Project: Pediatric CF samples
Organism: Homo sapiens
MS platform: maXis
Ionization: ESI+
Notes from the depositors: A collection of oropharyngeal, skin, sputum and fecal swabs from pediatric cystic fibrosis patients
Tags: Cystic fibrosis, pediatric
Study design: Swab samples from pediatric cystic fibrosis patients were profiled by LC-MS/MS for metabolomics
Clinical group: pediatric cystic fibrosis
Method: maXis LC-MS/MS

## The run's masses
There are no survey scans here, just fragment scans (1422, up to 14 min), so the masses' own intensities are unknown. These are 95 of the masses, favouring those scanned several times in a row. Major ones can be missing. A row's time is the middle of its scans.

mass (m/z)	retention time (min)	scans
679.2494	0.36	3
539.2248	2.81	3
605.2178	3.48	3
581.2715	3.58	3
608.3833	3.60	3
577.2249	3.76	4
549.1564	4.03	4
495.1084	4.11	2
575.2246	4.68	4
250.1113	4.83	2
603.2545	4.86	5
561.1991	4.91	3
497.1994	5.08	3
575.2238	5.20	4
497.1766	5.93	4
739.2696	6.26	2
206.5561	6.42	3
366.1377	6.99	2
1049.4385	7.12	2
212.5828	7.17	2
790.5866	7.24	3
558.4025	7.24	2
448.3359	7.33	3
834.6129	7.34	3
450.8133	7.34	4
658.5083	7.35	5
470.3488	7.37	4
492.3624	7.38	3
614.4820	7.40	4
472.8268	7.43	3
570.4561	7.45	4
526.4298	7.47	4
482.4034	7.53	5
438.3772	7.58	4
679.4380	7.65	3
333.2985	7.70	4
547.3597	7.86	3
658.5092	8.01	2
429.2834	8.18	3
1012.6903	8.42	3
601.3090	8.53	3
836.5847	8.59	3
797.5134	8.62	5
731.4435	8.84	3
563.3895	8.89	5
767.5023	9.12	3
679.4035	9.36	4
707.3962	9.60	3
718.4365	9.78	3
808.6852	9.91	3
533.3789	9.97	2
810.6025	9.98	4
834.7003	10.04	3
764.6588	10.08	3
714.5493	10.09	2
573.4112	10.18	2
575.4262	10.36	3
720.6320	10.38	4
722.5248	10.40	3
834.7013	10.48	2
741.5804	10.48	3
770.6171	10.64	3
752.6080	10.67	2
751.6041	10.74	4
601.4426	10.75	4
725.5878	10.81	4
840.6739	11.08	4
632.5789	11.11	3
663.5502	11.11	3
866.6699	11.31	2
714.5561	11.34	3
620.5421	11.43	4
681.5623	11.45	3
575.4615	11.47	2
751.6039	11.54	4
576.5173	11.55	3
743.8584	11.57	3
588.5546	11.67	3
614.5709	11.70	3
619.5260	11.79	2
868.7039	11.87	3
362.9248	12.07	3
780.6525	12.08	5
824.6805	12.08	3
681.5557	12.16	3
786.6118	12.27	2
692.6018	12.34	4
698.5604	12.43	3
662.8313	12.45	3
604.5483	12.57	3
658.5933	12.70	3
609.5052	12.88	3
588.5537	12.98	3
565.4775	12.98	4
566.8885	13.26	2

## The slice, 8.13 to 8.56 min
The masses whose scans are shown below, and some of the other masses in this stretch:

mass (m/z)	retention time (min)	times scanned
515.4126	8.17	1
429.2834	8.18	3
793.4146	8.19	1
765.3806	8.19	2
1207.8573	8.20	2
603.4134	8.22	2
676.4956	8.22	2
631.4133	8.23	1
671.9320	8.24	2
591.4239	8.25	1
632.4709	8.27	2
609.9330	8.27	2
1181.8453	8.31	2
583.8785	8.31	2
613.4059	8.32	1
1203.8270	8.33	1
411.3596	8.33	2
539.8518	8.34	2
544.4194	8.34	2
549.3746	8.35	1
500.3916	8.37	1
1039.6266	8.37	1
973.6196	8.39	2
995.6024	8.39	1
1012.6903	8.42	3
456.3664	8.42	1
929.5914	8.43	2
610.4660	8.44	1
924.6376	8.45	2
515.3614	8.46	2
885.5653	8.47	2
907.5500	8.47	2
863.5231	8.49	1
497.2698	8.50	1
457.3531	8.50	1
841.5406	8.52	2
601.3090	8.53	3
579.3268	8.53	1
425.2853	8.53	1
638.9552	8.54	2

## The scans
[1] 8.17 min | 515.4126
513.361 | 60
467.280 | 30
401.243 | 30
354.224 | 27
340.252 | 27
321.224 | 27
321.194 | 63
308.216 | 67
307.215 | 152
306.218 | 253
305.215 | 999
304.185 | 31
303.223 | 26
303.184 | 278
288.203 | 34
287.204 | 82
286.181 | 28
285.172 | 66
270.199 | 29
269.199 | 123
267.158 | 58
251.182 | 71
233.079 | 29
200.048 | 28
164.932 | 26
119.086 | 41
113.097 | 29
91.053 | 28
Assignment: Tentative composition C30H59O4S+. Estimated probability 0.69.
Annotated peaks:
119.086 C9H11+
251.182 C16H27S+
287.204 C16H31O2S+
305.215 C16H33O3S+

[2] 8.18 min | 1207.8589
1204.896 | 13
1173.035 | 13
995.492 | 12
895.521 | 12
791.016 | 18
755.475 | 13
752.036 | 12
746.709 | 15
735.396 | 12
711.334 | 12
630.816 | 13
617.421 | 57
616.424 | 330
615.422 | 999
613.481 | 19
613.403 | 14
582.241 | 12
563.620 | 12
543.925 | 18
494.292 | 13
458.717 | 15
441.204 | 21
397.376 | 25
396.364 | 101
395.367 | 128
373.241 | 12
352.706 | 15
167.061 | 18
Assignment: Tentative composition C70H120NaO14+. This ion alone may not settle the call. Much of the strong signal is not assigned to this ion.

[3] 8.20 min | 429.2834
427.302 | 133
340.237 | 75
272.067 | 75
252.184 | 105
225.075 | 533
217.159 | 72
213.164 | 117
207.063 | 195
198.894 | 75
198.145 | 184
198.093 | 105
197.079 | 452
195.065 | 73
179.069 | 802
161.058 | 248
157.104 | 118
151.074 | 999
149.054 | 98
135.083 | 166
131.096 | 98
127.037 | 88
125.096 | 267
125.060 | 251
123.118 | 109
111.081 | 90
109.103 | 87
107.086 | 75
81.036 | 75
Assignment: Tentative composition C23H41O7+. This ion alone may not settle the call. Estimated probability 0.53.
Annotated peaks:
107.086 C8H11+
111.081 C7H11O+
125.096 C8H13O+
151.074 C9H11O2+
179.069 C10H11O3+
195.065 C10H11O4+
213.164 C16H21+
217.159 C15H21O+
225.075 C11H13O5+

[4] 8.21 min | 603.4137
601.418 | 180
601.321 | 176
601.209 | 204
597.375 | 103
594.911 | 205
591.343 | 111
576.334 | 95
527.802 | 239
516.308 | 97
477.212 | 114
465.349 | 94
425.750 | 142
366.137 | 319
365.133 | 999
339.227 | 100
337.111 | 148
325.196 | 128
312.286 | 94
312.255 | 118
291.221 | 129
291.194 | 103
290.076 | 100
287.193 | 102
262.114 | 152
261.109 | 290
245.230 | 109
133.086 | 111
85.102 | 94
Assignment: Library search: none. Formula: undetermined. Fragments with one fitting formula: 133.086 C6H13O3+, 85.102 C6H13+.

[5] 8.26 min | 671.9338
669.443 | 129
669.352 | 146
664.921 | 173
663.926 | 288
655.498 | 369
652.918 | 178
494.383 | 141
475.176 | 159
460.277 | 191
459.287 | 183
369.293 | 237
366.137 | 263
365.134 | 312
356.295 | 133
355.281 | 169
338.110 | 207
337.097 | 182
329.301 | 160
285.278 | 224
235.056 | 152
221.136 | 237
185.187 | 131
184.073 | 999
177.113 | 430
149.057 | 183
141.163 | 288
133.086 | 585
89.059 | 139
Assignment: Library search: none. Formula: undetermined. Fragments with one fitting formula: 133.086 C6H13O3+, 89.059 C4H9O2+.

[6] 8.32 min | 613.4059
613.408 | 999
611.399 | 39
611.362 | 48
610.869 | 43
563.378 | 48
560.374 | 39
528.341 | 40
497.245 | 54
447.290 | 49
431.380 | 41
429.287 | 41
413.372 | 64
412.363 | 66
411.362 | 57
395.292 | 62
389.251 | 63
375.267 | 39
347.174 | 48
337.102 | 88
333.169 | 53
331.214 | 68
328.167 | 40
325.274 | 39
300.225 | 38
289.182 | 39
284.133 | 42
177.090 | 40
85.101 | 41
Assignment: Tentative composition C35H58NaO7+. This scan alone may not settle the call.

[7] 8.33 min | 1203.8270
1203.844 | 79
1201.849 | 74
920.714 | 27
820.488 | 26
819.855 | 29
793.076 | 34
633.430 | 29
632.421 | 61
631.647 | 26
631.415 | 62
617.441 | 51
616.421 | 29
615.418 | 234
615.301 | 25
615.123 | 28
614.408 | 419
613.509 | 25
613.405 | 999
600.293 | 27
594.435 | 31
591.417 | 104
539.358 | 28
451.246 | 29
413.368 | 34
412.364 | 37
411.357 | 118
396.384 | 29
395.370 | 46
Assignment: Tentative composition C70H116NaO14+. This ion alone may not settle the call. Much of the strong signal is not assigned to this ion.

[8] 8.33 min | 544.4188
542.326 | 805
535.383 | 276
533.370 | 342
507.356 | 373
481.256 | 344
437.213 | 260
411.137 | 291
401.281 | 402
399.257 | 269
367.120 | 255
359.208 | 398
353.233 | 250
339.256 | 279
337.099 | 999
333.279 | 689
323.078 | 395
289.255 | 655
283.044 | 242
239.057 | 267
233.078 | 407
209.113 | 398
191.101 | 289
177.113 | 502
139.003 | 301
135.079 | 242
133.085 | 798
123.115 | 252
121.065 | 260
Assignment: Tentative composition C30H58NO7+. Much of the strong signal is not assigned to this ion.

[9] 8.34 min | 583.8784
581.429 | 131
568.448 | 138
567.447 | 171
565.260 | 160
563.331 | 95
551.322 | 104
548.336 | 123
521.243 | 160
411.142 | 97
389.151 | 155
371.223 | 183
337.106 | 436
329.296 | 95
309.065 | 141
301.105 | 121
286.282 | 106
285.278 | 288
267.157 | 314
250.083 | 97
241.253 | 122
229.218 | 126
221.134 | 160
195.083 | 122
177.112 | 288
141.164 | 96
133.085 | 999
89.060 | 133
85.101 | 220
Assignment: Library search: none. Formula: undetermined. Fragments with one fitting formula: 89.060 C4H9O2+, 85.101 C6H13+.

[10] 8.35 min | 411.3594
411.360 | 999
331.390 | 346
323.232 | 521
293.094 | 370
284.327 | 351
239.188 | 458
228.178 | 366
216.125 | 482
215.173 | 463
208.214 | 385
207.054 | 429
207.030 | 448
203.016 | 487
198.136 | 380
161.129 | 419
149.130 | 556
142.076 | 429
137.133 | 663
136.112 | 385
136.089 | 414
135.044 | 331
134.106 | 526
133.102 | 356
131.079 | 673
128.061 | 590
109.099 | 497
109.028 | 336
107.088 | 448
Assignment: Tentative composition C29H47O+. This scan alone may not settle the call. Much of the strong signal is not assigned to this ion.

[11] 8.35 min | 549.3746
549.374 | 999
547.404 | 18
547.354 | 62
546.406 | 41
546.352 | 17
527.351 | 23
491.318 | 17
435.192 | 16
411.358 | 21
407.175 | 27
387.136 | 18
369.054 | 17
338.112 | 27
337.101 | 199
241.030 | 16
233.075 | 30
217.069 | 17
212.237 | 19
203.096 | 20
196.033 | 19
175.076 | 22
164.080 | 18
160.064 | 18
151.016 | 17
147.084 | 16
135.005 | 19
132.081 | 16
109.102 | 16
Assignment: Tentative composition C30H54NaO7+. This ion alone may not settle the call.

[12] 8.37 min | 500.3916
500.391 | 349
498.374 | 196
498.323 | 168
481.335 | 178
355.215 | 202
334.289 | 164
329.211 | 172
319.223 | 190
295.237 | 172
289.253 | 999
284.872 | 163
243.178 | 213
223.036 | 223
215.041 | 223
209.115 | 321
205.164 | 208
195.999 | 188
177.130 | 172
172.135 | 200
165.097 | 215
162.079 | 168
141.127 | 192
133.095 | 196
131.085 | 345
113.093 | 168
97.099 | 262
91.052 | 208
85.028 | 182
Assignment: Tentative composition C28H54NO6+. This scan alone may not settle the call.

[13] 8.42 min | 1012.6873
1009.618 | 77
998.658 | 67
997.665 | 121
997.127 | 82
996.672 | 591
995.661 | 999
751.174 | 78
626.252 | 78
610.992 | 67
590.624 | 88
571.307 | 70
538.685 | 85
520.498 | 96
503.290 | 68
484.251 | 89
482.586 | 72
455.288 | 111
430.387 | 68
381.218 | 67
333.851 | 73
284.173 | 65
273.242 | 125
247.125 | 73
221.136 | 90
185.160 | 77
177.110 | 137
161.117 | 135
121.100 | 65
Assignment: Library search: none. Formula: undetermined. Mass differences fit NH3 to 995.661. Fragments with one fitting formula: 161.117 C8H17O3+.

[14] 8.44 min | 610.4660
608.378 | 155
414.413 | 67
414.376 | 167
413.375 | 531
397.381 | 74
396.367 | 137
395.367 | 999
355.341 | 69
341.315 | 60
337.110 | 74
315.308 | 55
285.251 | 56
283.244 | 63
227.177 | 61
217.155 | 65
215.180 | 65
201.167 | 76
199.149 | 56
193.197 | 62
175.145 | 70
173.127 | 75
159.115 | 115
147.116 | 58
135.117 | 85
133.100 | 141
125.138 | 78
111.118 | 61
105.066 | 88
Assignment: Ion C35H64NO7+, likely [M+NH4]+ of C35H60O7; structure open. Much of the strong signal is not assigned to this ion.

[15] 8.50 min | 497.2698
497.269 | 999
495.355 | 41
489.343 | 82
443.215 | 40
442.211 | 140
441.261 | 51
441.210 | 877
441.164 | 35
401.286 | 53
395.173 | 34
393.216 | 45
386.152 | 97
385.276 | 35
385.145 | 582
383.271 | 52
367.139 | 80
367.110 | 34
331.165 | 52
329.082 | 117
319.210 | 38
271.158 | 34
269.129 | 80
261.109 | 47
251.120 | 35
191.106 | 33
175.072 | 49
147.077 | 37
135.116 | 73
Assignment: Tentative composition C24H42NaO9+. Estimated probability 0.58.
Annotated peaks:
135.116 C10H15+
147.077 C8H12NaO+
175.072 C9H12NaO2+
261.109 C13H18NaO4+
319.210 C16H31O6+
329.082 C12H18NaO9+
385.145 C16H26NaO9+
441.210 C20H34NaO9+ (C4H8 lost)
497.269 C24H42NaO9+ precursor

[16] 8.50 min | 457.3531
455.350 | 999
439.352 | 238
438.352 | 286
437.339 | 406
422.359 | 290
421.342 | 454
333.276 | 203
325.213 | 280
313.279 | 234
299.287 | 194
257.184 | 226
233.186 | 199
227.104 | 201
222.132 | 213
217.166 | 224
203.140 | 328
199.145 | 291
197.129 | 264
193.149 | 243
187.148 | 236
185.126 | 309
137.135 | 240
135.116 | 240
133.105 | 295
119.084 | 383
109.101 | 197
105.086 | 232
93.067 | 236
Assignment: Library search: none. Formula: undetermined. Fragments with one fitting formula: 135.116 C10H15+, 109.101 C8H13+.

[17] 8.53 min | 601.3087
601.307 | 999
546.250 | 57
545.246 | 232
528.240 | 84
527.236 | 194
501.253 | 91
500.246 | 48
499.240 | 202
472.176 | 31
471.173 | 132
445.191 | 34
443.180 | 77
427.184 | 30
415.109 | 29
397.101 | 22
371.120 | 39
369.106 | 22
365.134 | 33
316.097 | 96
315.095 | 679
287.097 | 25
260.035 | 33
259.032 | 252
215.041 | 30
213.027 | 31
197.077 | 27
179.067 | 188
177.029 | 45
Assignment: Ion C28H51NaO10P+, likely [M+Na]+ of C28H51O10P; structure open. Estimated probability 0.85.
Annotated peaks:
177.029 C4H11NaO4P+
179.067 C8H12NaO3+
197.077 C8H14NaO4+
315.095 C12H21NaO6P+
427.184 C19H33NaO7P+
443.180 C19H33NaO8P+
471.173 C20H33NaO9P+
499.240 C23H41NaO8P+
527.236 C24H41NaO9P+ (C4H10O lost)
545.246 C24H43NaO10P+ (C4H8 lost)
601.307 C28H51NaO10P+ precursor

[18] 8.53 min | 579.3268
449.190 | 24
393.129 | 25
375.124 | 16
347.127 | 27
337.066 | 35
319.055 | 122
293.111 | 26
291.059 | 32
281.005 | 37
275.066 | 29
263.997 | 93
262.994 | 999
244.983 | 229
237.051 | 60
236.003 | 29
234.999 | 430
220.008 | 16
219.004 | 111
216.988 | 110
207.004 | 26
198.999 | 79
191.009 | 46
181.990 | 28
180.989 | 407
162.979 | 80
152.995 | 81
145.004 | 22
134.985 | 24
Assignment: Elutes with scan 17, and the two masses fit one molecule, C28H51O10P, as [M+Na]+ there and [M+H]+ here. The ion is then C28H52O10P+.
Annotated peaks:
152.995 C3H6O5P+
162.979 C4H4O5P+
180.989 C4H6O6P+
191.009 C6H8O5P+
198.999 C4H8O7P+
216.988 C7H6O6P+
219.004 C7H8O6P+
234.999 C7H8O7P+
237.051 C8H14O6P+
244.983 C8H6O7P+
262.994 C8H8O8P+

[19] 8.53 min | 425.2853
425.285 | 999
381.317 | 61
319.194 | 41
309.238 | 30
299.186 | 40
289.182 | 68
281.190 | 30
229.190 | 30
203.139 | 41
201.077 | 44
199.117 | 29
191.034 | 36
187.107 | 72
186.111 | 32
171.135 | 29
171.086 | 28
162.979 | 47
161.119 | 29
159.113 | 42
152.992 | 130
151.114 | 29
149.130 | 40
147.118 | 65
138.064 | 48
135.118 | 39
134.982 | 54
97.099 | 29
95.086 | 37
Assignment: Tentative composition C22H42NaO6+. This scan alone may not settle the call.

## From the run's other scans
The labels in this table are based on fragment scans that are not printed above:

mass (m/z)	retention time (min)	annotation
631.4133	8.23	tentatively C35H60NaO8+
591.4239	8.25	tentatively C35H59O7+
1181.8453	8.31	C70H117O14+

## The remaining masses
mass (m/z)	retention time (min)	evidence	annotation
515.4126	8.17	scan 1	tentatively C30H59O4S+
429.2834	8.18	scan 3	tentatively C23H41O7+
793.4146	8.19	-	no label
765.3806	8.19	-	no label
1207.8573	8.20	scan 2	tentatively C70H120NaO14+ (the spectrum may be mixed)
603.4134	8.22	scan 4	no label
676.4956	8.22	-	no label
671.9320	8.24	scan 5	no label
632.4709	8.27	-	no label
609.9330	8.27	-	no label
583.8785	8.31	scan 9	no label
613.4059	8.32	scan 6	tentatively C35H58NaO7+
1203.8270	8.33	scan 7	tentatively C70H116NaO14+ (the spectrum may be mixed)
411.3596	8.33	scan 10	tentatively C29H47O+ (the spectrum may be mixed)
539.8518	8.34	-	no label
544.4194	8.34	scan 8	tentatively C30H58NO7+ (the spectrum may be mixed)
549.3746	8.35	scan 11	tentatively C30H54NaO7+
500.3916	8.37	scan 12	tentatively C28H54NO6+
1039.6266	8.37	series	likely a PEG-type polymer or detergent, one of a series with steps of C2H4O
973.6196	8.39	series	likely a PEG-type polymer or detergent, one of a series with steps of C2H4O
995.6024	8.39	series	likely a PEG-type polymer or detergent, one of a series with steps of C2H4O
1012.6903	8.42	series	likely a PEG-type polymer or detergent, one of a series with steps of C2H4O
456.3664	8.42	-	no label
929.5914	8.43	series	likely a PEG-type polymer or detergent, one of a series with steps of C2H4O
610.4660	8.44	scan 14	probably C35H60O7 [M+NH4]+ (the spectrum may be mixed)
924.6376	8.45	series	likely a PEG-type polymer or detergent, one of a series with steps of C2H4O
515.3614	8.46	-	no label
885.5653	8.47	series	likely a PEG-type polymer or detergent, one of a series with steps of C2H4O
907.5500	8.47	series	likely a PEG-type polymer or detergent, one of a series with steps of C2H4O
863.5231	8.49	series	likely a PEG-type polymer or detergent, one of a series with steps of C2H4O
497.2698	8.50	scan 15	tentatively C24H42NaO9+
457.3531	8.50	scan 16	no label
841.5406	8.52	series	likely a PEG-type polymer or detergent, one of a series with steps of C2H4O
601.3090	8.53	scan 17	probably C28H51O10P [M+Na]+
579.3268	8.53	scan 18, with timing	probably [M+H]+ of the molecule that gives 601.3090 (C28H51O10P)
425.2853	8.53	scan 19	tentatively C22H42NaO6+
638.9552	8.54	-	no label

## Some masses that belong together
- At 8.53 min, 2 masses probably come from one molecule, C28H51O10P: 601.3090 [M+Na]+ and 579.3268 [M+H]+.